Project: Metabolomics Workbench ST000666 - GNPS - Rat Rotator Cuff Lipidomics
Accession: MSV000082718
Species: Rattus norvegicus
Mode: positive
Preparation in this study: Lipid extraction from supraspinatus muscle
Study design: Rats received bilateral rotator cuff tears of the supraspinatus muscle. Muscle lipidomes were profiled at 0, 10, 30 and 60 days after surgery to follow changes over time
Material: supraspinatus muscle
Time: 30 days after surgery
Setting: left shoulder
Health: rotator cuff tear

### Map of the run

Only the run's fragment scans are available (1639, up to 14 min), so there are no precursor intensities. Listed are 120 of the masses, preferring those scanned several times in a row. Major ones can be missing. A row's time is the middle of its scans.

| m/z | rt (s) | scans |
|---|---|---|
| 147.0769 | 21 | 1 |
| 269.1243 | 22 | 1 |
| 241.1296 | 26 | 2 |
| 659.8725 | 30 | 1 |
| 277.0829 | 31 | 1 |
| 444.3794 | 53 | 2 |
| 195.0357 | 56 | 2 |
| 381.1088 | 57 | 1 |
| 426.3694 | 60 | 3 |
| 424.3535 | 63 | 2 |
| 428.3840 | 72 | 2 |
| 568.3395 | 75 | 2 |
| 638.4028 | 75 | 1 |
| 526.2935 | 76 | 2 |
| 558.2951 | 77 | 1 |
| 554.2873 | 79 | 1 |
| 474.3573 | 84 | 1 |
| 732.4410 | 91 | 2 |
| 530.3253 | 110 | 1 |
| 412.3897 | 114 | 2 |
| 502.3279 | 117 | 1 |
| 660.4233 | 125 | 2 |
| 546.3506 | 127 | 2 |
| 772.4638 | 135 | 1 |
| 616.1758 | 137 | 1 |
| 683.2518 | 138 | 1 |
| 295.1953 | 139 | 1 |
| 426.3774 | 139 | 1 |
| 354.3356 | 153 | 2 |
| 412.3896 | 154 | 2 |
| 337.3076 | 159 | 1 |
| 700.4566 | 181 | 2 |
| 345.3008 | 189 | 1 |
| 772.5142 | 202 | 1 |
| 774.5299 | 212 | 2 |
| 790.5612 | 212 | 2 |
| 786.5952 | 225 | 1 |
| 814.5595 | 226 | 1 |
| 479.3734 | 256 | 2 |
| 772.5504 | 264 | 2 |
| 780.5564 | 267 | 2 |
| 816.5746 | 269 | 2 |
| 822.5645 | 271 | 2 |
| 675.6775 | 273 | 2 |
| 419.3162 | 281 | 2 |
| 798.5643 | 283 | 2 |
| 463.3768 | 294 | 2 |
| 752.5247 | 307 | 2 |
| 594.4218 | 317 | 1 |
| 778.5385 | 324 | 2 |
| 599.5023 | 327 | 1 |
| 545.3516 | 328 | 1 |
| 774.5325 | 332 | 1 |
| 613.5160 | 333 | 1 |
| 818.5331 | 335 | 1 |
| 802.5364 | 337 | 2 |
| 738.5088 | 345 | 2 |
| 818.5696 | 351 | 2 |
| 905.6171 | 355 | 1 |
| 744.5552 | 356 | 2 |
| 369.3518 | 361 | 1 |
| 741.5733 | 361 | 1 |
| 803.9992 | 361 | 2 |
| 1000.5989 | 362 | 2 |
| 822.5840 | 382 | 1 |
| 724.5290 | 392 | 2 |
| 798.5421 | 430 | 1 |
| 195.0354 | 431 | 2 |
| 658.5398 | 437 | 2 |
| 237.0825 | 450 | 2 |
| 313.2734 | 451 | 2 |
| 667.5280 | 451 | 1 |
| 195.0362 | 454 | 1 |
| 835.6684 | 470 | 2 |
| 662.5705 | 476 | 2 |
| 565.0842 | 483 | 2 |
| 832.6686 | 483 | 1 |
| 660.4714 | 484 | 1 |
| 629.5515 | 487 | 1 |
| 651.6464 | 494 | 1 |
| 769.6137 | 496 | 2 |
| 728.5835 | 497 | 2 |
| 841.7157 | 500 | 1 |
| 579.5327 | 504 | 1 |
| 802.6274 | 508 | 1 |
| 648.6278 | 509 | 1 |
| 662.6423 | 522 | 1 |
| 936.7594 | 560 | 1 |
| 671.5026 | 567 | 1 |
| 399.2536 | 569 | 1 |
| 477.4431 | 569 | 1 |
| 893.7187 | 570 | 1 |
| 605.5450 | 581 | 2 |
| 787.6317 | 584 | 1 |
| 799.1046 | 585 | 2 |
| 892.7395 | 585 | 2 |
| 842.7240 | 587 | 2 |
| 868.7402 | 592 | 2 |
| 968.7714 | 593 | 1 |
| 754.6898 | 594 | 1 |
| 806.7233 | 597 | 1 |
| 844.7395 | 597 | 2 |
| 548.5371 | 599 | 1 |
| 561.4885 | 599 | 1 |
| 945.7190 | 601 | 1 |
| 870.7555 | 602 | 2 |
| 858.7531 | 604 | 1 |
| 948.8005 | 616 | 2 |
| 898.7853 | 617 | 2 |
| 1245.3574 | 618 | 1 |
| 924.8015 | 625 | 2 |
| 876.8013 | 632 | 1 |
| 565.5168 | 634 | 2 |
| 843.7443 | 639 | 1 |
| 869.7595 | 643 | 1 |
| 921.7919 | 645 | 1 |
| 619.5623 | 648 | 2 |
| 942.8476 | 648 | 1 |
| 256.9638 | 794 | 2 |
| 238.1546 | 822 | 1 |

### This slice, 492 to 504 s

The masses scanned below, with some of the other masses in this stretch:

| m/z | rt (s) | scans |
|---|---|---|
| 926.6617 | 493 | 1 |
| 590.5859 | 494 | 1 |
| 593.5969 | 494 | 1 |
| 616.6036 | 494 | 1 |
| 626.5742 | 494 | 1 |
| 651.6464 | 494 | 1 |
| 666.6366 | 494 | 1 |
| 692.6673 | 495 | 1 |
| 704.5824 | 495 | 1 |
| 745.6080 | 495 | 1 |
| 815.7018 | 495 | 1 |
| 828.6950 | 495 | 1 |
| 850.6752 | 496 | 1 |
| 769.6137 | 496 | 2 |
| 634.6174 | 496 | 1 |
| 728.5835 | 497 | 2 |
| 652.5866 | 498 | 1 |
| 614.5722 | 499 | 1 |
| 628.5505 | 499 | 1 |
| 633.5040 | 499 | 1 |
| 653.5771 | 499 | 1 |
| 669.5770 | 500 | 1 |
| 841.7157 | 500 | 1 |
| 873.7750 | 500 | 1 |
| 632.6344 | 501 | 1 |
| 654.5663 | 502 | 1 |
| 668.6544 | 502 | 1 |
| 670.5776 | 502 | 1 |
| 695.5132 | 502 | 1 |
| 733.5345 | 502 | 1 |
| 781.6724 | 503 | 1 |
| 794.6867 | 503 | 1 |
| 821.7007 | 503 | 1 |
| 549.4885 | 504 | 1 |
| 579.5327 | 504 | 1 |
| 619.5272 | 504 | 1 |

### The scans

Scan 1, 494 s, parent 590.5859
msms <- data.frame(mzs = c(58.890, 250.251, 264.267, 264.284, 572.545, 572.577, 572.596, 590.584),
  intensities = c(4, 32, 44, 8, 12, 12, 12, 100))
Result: Precursor ion composition C39H76NO2+; no structure assigned.

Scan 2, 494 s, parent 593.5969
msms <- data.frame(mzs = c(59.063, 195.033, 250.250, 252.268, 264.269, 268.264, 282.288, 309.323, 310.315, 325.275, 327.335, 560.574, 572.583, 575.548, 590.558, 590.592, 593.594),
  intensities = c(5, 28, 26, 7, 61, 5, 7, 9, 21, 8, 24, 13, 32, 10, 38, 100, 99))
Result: Tentative composition C38H77N2O2+. This scan alone may not settle the call.

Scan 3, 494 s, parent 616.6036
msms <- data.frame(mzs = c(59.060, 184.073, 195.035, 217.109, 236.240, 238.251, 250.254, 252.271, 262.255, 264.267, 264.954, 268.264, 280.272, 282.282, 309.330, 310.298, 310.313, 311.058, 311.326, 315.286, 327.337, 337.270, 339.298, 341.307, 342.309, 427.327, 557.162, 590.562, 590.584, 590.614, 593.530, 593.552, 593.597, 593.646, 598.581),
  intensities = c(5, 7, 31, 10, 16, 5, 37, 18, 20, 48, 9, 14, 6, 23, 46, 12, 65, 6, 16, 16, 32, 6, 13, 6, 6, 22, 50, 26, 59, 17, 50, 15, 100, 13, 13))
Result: The ion is C41H78NO2+. This scan alone may not settle the call.

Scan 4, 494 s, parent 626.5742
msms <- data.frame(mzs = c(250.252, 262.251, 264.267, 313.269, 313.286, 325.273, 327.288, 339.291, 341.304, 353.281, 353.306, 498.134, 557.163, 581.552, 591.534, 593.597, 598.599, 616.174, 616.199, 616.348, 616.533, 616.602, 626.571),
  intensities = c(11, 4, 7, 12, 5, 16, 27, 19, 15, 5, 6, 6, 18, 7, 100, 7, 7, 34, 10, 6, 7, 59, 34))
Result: Peaks explained: 591.534 C38H71O4+, 339.291 C21H39O3+, 327.288 C20H39O3+. Fragments are those of a diacylglycerol. Mass fits DG 35:1, C38H72O5, as [M+NH4]+.

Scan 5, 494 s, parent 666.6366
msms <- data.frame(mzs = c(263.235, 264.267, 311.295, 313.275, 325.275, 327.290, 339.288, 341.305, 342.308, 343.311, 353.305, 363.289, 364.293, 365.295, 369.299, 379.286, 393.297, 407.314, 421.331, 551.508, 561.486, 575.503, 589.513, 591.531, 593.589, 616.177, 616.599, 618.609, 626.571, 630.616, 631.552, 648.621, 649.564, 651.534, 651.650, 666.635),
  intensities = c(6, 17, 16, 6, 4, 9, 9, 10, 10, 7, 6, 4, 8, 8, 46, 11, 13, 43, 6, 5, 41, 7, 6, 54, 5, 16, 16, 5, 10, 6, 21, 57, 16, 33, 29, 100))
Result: Losses from the precursor: 2 H2O to 630.616. Tentative composition C42H84NO4+. This scan alone may not settle the call.

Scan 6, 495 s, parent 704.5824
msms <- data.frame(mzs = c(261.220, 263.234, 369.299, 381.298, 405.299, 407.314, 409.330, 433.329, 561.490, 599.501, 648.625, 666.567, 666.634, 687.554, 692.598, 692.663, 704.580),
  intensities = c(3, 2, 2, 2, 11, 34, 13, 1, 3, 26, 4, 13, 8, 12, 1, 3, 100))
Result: The ion is C43H78NO6+. Confidence 0.99. Class: Glycerolipids.

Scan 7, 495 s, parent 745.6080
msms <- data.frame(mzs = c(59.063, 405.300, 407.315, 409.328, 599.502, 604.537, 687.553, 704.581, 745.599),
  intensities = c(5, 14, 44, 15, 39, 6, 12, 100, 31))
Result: Tentative composition C45H81N2O6+. This ion alone may not settle the call. Confidence 0.87.

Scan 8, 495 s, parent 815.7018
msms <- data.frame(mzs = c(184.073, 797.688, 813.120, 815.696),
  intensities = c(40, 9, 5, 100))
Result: Fragments are those of a sphingomyelin. Mass fits SM 42:1;O2, C47H95N2O6P, as [M+H]+.

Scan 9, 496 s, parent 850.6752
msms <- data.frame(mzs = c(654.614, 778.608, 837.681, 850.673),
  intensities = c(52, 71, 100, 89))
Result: Tentative composition C48H93NNaO9+. This scan alone may not settle the call. Confidence 0.81.

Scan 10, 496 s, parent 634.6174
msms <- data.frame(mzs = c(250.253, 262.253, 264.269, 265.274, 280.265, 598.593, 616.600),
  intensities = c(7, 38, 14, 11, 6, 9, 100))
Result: Fragment formulas: 616.600 C41H78NO2+, 262.253 C18H32N+. C41H80NO3+; most likely C41H79NO3 as [M+H]+. No structure assigned. Confidence 0.94.

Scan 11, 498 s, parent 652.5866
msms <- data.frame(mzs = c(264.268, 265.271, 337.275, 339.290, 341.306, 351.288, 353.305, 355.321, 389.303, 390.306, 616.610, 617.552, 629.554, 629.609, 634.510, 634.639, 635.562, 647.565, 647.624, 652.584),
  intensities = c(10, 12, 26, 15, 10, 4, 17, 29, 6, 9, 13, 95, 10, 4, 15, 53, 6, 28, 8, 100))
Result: Fragment formulas: 617.552 C40H73O4+, 355.321 C22H43O3+, 337.275 C21H37O3+. Level 3: DG 37:2 | C40H74O5 | [M+NH4]+. Sum composition; the individual chains are not resolved.

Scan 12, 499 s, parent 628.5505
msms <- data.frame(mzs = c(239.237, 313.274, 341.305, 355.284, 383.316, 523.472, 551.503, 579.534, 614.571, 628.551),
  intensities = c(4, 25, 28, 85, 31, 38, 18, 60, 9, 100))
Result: Fragments: 523.472 C33H63O4+, 383.316 C23H43O4+, 355.284 C21H39O4+. The ion is C37H74NO6+. Confidence 0.92.

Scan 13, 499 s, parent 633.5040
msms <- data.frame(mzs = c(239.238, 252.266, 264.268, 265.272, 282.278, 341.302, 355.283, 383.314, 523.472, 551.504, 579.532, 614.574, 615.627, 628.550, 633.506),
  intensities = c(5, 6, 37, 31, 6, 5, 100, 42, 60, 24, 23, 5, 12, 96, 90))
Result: Tentative composition C37H70NaO6+.

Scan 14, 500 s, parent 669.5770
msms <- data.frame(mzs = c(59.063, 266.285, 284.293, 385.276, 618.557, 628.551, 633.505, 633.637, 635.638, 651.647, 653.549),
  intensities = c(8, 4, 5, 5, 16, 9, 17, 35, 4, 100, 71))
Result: Tentative composition C39H77N2O6+. This ion alone may not settle the call.

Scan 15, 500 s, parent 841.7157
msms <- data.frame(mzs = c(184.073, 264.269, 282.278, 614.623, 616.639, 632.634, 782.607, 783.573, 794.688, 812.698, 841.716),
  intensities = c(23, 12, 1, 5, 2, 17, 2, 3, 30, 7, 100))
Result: Assigned product ions: 632.634 C42H82NO2+, 616.639 C42H82NO+, 614.623 C42H80NO+, 282.278 C18H36NO+, 264.269 C18H34N+. Fragments are those of a sphingomyelin. Mass fits SM 44:2;O2, C49H97N2O6P, as [M+H]+. Only the total of carbons and double bonds is known.

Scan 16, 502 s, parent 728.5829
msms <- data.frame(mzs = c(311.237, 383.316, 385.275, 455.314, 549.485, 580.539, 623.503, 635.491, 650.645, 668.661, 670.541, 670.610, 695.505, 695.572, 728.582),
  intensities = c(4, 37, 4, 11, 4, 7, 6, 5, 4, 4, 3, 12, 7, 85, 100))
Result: Tentative composition C45H78NO6+. This scan alone may not settle the call.

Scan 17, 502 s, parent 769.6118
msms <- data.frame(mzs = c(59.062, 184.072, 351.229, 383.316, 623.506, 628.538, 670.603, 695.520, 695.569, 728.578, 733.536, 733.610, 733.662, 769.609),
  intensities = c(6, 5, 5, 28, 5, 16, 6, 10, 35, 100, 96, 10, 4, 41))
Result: Tentative composition C47H81N2O6+. This ion alone may not settle the call.

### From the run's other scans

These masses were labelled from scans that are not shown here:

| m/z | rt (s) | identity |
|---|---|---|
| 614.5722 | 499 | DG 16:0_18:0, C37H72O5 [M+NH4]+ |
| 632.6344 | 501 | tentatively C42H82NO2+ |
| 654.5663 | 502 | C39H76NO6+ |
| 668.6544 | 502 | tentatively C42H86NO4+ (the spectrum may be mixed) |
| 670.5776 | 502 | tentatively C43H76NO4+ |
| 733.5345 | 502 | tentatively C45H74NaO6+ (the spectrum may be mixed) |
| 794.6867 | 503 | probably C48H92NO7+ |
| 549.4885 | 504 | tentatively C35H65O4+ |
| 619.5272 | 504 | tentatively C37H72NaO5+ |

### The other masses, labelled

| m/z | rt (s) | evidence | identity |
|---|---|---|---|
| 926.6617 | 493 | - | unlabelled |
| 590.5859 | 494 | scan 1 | C39H76NO2+ |
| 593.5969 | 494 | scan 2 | tentatively C38H77N2O2+ |
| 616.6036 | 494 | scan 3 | probably C41H78NO2+ |
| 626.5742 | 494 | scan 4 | DG 35:1, C38H72O5 [M+NH4]+ |
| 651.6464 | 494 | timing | probably [M+NH4]+ of the molecule that gives 634.6174 (C41H79NO3) |
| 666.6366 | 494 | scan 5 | tentatively C42H84NO4+ |
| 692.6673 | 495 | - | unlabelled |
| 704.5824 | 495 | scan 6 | C43H78NO6+ |
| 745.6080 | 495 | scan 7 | tentatively C45H81N2O6+ |
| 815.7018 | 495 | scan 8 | SM 42:1;O2, C47H95N2O6P [M+H]+ |
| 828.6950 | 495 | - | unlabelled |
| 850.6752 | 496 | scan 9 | tentatively C48H93NNaO9+ |
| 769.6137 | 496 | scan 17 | tentatively C47H81N2O6+ |
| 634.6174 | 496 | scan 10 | probably C41H79NO3 [M+H]+ |
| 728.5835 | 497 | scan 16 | tentatively C45H78NO6+ |
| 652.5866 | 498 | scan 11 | DG 37:2, C40H74O5 [M+NH4]+ |
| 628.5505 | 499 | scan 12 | C37H74NO6+ |
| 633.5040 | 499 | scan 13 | tentatively C37H70NaO6+ |
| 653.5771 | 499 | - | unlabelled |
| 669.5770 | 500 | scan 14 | tentatively C39H77N2O6+ |
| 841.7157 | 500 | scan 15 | SM 44:2;O2, C49H97N2O6P [M+H]+ |
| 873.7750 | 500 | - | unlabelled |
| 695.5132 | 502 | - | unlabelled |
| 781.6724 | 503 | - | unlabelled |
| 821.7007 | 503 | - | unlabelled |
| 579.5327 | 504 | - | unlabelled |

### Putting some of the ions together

- At 496 s, 2 masses probably come from one molecule, C41H79NO3: 634.6174 [M+H]+ and 651.6464 [M+NH4]+.